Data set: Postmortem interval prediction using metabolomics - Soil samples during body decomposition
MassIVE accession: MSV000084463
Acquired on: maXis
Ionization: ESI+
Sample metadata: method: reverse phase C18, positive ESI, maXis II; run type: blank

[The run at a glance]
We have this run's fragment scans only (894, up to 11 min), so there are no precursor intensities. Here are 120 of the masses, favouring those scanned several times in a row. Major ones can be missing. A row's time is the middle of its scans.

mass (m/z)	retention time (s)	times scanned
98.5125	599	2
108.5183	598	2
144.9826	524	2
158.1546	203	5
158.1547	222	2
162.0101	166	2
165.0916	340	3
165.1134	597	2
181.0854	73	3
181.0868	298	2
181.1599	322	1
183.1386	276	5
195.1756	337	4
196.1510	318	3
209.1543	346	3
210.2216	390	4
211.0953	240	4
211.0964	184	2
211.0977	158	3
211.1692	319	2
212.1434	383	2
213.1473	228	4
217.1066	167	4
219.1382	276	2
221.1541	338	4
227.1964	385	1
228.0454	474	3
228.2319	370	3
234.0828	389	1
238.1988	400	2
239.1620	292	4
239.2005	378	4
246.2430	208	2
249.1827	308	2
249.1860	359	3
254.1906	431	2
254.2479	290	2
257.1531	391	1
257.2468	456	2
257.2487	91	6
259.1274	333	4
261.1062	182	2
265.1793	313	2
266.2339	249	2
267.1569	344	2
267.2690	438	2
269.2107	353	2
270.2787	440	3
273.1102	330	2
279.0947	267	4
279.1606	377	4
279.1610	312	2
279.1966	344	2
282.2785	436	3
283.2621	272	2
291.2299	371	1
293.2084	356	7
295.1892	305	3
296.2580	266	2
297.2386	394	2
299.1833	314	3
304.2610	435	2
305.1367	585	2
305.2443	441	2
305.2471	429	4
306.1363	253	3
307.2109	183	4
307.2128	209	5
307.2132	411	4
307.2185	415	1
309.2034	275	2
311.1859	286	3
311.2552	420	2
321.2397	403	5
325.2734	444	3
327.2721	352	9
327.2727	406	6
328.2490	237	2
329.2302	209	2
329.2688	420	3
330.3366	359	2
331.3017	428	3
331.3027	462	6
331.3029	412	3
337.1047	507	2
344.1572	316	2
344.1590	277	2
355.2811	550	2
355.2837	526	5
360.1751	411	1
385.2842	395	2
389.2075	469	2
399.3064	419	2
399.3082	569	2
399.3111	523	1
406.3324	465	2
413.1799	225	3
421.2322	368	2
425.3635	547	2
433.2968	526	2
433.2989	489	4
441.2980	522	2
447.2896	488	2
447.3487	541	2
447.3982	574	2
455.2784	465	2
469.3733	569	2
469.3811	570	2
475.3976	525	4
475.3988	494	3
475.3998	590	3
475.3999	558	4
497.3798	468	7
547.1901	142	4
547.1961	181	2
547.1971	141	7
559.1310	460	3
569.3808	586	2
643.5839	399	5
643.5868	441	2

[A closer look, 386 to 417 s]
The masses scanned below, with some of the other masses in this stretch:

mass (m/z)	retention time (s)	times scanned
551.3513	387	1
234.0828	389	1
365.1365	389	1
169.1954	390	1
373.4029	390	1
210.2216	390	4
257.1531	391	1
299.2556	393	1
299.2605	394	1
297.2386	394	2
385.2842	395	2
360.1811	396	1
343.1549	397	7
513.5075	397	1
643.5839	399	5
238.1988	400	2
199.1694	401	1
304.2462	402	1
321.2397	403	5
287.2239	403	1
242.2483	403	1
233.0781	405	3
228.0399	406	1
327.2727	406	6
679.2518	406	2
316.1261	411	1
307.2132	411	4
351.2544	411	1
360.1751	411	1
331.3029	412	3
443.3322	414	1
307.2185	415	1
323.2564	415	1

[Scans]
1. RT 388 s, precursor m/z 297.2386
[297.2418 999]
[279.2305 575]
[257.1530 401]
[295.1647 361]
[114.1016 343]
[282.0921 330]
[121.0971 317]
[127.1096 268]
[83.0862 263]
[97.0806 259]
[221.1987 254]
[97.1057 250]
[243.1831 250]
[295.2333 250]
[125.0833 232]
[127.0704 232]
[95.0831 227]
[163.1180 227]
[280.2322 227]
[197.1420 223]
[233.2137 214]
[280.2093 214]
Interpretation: Tentative composition C18H33O3+. A better scan would help confirm this. Some main peaks are unassigned, so the spectrum may be mixed.

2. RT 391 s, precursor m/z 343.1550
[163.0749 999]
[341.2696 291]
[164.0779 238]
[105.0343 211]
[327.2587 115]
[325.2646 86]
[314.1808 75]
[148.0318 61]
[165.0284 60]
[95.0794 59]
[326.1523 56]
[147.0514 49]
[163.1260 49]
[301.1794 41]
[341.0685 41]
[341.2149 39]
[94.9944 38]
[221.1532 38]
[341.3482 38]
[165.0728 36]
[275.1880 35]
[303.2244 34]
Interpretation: [M+H]+ of C20H22O5; best candidate, uncertain: Di(propylene glycol) dibenzoate, CC(COCC(C)OC(=O)c1ccccc1)OC(=O)c1ccccc1.
Candidates for C20H22O5 [M+H]+, with the chance of each: Di(propylene glycol) dibenzoate, CC(COCC(C)OC(=O)c1ccccc1)OC(=O)c1ccccc1 0.60; 2-(2-benzoyloxypropoxy)propyl benzoate, CC(COC(=O)c1ccccc1)OCC(C)OC(=O)c1ccccc1 0.09; 3-(3-benzoyloxypropoxy)propyl benzoate, O=C(OCCCOCCCOC(=O)c1ccccc1)c1ccccc1 0.05; not listed 0.26
Peaks: 105.0343 C7H5O+; 163.0749 C10H11O2+ loss of C10H12O3

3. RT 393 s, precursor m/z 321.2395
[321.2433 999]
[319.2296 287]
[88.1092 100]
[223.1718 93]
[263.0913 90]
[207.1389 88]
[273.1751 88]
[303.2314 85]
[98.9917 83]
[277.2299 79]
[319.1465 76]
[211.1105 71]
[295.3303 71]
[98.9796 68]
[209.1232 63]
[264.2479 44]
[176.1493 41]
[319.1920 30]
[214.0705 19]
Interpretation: Tentative composition C18H34NaO3+. Another ion of the same compound would help confirm this.

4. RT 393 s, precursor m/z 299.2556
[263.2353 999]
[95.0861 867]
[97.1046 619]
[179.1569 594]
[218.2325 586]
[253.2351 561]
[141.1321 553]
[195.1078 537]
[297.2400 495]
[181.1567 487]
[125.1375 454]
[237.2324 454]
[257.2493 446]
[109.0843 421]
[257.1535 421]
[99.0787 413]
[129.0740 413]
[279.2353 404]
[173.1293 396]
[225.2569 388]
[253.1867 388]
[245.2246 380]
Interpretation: Neutral losses: 2 H2O to 263.2353, 3 H2O to 245.2246, C2H2O3 to 225.2569. Fragments with one fitting formula: 95.0861 C7H11+.

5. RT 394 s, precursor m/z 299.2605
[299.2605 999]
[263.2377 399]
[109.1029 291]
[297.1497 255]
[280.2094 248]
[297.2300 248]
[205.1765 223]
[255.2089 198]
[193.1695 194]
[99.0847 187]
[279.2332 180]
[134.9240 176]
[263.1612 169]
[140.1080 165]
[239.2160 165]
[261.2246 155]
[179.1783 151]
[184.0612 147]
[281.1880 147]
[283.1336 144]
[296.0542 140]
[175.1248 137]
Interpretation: Tentative composition C18H35O3+. A better scan would help confirm this. Some main peaks are unassigned, so the spectrum may be mixed.

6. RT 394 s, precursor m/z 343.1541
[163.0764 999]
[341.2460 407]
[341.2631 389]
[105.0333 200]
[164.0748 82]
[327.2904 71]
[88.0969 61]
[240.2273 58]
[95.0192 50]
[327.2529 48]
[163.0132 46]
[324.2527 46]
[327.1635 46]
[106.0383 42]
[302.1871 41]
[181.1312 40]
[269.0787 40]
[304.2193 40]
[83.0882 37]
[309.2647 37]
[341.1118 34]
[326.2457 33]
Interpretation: [M+H]+ of C20H22O5; best candidate, uncertain: Di(propylene glycol) dibenzoate, CC(COCC(C)OC(=O)c1ccccc1)OC(=O)c1ccccc1.
Candidates for C20H22O5 [M+H]+, with the chance of each: Di(propylene glycol) dibenzoate, CC(COCC(C)OC(=O)c1ccccc1)OC(=O)c1ccccc1 0.63; 2-(2-benzoyloxypropoxy)propyl benzoate, CC(COC(=O)c1ccccc1)OCC(C)OC(=O)c1ccccc1 0.08; 3-(3-benzoyloxypropoxy)propyl benzoate, O=C(OCCCOCCCOC(=O)c1ccccc1)c1ccccc1 0.05; not listed 0.24
Peaks: 105.0333 C7H5O+; 163.0764 C10H11O2+ loss of C10H12O3

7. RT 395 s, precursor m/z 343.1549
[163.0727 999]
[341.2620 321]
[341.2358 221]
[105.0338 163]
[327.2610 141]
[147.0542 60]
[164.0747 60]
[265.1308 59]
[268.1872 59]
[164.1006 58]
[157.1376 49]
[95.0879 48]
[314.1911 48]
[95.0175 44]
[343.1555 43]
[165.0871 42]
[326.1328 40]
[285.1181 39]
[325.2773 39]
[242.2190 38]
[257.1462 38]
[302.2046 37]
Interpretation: Tentative composition C20H23O5+. Some main peaks are unassigned, so the spectrum may be mixed.

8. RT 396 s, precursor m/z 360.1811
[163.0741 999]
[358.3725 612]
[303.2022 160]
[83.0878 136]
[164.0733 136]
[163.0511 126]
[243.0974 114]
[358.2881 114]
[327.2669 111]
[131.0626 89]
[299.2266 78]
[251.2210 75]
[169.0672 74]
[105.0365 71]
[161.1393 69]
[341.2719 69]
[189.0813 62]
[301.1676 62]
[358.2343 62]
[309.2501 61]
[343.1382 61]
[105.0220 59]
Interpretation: The ion is C20H26NO5+. A better scan would help confirm this. Some main peaks are unassigned, so the spectrum may be mixed.

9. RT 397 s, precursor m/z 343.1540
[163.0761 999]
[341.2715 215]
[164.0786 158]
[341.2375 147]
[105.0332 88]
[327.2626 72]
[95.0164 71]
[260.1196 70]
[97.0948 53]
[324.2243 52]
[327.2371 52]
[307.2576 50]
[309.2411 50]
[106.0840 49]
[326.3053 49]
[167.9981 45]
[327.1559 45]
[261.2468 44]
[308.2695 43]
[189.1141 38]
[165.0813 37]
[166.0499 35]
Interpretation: [M+H]+ of C20H22O5, probably Di(propylene glycol) dibenzoate, CC(COCC(C)OC(=O)c1ccccc1)OC(=O)c1ccccc1.
Candidates for C20H22O5 [M+H]+, with the chance of each: Di(propylene glycol) dibenzoate, CC(COCC(C)OC(=O)c1ccccc1)OC(=O)c1ccccc1 0.83; 2-(2-benzoyloxypropoxy)propyl benzoate, CC(COC(=O)c1ccccc1)OCC(C)OC(=O)c1ccccc1 0.04; not listed 0.13
Peaks: 105.0332 C7H5O+ benzoyl; 163.0761 C10H11O2+ (piece *CC(C)OC(=O)c1ccccc1)

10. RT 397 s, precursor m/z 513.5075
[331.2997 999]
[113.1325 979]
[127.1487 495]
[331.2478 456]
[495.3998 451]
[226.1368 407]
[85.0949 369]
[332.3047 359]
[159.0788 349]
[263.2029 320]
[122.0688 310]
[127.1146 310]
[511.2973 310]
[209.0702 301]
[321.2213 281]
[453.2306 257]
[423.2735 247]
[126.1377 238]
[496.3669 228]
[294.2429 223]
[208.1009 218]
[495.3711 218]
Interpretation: Formula candidates: C36H65O+ 0.16. Fragments with one fitting formula: 127.1487 C9H19+, 113.1325 C8H17+.

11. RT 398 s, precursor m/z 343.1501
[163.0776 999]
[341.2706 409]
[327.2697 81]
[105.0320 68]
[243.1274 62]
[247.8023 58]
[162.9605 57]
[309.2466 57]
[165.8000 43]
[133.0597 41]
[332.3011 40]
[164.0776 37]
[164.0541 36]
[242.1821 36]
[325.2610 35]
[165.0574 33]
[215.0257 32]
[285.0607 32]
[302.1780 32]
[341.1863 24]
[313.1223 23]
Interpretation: Tentative composition C20H23O5+. A better scan would help confirm this. Some main peaks are unassigned, so the spectrum may be mixed.

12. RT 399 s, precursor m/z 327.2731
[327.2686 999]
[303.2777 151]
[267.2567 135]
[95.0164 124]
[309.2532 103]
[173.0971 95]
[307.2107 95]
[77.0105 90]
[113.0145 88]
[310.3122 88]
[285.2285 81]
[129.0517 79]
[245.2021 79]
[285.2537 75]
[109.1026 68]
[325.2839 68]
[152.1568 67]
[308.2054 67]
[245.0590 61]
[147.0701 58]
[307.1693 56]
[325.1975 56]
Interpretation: Neutral losses: C3H6 to 285.2285. Fragments with one fitting formula: 109.1026 C8H13+.

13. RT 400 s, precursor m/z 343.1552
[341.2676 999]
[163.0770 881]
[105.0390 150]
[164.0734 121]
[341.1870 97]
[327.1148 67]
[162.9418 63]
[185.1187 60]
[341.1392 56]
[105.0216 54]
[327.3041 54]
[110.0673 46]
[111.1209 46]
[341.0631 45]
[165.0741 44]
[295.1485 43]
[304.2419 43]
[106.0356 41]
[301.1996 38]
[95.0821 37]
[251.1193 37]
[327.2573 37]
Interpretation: The ion is C20H23O5+. A better scan would help confirm this. Some main peaks are unassigned, so the spectrum may be mixed.

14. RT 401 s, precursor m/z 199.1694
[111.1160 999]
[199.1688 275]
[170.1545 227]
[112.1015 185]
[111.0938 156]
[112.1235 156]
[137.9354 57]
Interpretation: Likely formula C12H22O2 ([M+H]+, ion C12H23O2+).
Peaks: 111.1160 C8H15+ loss of C4H8O2; 199.1688 C12H23O2+ (precursor)

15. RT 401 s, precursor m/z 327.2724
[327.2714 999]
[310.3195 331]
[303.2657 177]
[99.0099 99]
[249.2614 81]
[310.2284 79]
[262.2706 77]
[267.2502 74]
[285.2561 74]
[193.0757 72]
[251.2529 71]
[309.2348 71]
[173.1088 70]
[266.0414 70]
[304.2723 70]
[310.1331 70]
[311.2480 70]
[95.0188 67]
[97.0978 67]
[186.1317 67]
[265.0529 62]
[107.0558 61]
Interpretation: Neutral losses: C2H4O2 to 267.2502.

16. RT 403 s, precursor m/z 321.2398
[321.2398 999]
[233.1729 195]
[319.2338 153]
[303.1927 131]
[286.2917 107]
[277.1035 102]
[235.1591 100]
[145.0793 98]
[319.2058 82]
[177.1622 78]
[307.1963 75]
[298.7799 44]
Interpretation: Tentative composition C18H34NaO3+. Another ion of the same compound would help confirm this.

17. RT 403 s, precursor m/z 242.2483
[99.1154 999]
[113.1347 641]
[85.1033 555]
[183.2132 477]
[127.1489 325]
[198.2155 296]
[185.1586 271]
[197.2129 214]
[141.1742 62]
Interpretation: Fragments with one fitting formula: 127.1489 C9H19+, 99.1154 C7H15+.

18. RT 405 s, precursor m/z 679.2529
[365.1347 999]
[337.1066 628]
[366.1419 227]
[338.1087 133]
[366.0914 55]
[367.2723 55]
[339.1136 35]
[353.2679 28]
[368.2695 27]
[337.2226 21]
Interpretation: Formula candidates: C33H43O15+ 0.21.

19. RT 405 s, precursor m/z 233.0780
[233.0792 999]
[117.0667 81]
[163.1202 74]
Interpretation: Tentative composition C11H14NaO4+. Another ion of the same compound would help confirm this.

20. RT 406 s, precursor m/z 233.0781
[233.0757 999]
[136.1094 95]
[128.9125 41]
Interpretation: Tentative composition C11H14NaO4+. Another ion of the same compound would help confirm this.

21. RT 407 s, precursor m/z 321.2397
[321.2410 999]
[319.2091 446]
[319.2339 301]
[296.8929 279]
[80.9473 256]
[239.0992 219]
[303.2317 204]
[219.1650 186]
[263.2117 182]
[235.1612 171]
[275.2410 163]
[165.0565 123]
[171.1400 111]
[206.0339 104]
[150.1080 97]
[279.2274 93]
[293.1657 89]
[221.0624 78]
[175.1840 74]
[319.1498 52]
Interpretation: Tentative composition C18H34NaO3+. Another ion of the same compound would help confirm this. Some main peaks are unassigned, so the spectrum may be mixed.

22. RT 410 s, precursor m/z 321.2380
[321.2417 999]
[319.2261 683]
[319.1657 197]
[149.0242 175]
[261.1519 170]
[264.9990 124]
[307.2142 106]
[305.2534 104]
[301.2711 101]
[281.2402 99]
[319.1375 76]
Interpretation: The ion is C18H34NaO3+. Another ion of the same compound would help confirm this.

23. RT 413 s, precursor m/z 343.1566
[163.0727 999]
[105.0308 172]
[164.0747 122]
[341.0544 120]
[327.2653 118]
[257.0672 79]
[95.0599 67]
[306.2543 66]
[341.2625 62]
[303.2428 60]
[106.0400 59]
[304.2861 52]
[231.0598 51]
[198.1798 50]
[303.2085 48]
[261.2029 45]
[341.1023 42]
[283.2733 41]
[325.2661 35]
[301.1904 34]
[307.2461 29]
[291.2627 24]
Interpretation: Tentative composition C20H23O5+. A better scan would help confirm this. Some main peaks are unassigned, so the spectrum may be mixed.

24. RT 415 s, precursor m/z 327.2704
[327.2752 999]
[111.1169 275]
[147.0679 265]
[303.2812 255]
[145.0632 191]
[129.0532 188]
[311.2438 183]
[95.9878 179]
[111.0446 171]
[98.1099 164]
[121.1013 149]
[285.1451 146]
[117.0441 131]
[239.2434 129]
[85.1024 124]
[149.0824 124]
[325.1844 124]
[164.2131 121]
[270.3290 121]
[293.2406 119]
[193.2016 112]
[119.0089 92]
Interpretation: Fragments with one fitting formula: 111.1169 C8H15+, 85.1024 C6H13+.

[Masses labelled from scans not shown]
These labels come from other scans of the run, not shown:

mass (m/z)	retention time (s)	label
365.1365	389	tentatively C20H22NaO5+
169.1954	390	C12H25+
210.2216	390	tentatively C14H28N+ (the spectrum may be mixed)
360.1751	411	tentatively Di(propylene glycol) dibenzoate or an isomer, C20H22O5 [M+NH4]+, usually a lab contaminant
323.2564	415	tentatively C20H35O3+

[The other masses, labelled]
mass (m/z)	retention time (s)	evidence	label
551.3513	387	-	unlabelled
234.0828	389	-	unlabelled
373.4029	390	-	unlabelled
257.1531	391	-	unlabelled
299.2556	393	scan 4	unlabelled
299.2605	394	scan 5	tentatively C18H35O3+ (the spectrum may be mixed)
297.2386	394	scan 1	tentatively C18H33O3+ (the spectrum may be mixed)
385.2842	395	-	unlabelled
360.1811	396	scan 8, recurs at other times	probably C20H26NO5+ (the spectrum may be mixed) (perhaps background, or a peak's tail)
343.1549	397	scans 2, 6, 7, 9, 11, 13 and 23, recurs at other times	likely Di(propylene glycol) dibenzoate, C20H22O5 [M+H]+, usually a lab contaminant (perhaps background, or a peak's tail)
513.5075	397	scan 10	unlabelled
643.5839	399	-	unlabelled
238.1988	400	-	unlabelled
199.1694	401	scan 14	probably C12H22O2 [M+H]+
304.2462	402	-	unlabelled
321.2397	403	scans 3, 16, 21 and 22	tentatively C18H34NaO3+
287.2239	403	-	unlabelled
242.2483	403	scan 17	unlabelled
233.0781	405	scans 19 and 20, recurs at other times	tentatively C11H14NaO4+ (perhaps background, or a peak's tail)
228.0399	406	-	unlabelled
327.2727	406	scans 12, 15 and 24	unlabelled
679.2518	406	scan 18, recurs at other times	unlabelled (perhaps background, or a peak's tail)
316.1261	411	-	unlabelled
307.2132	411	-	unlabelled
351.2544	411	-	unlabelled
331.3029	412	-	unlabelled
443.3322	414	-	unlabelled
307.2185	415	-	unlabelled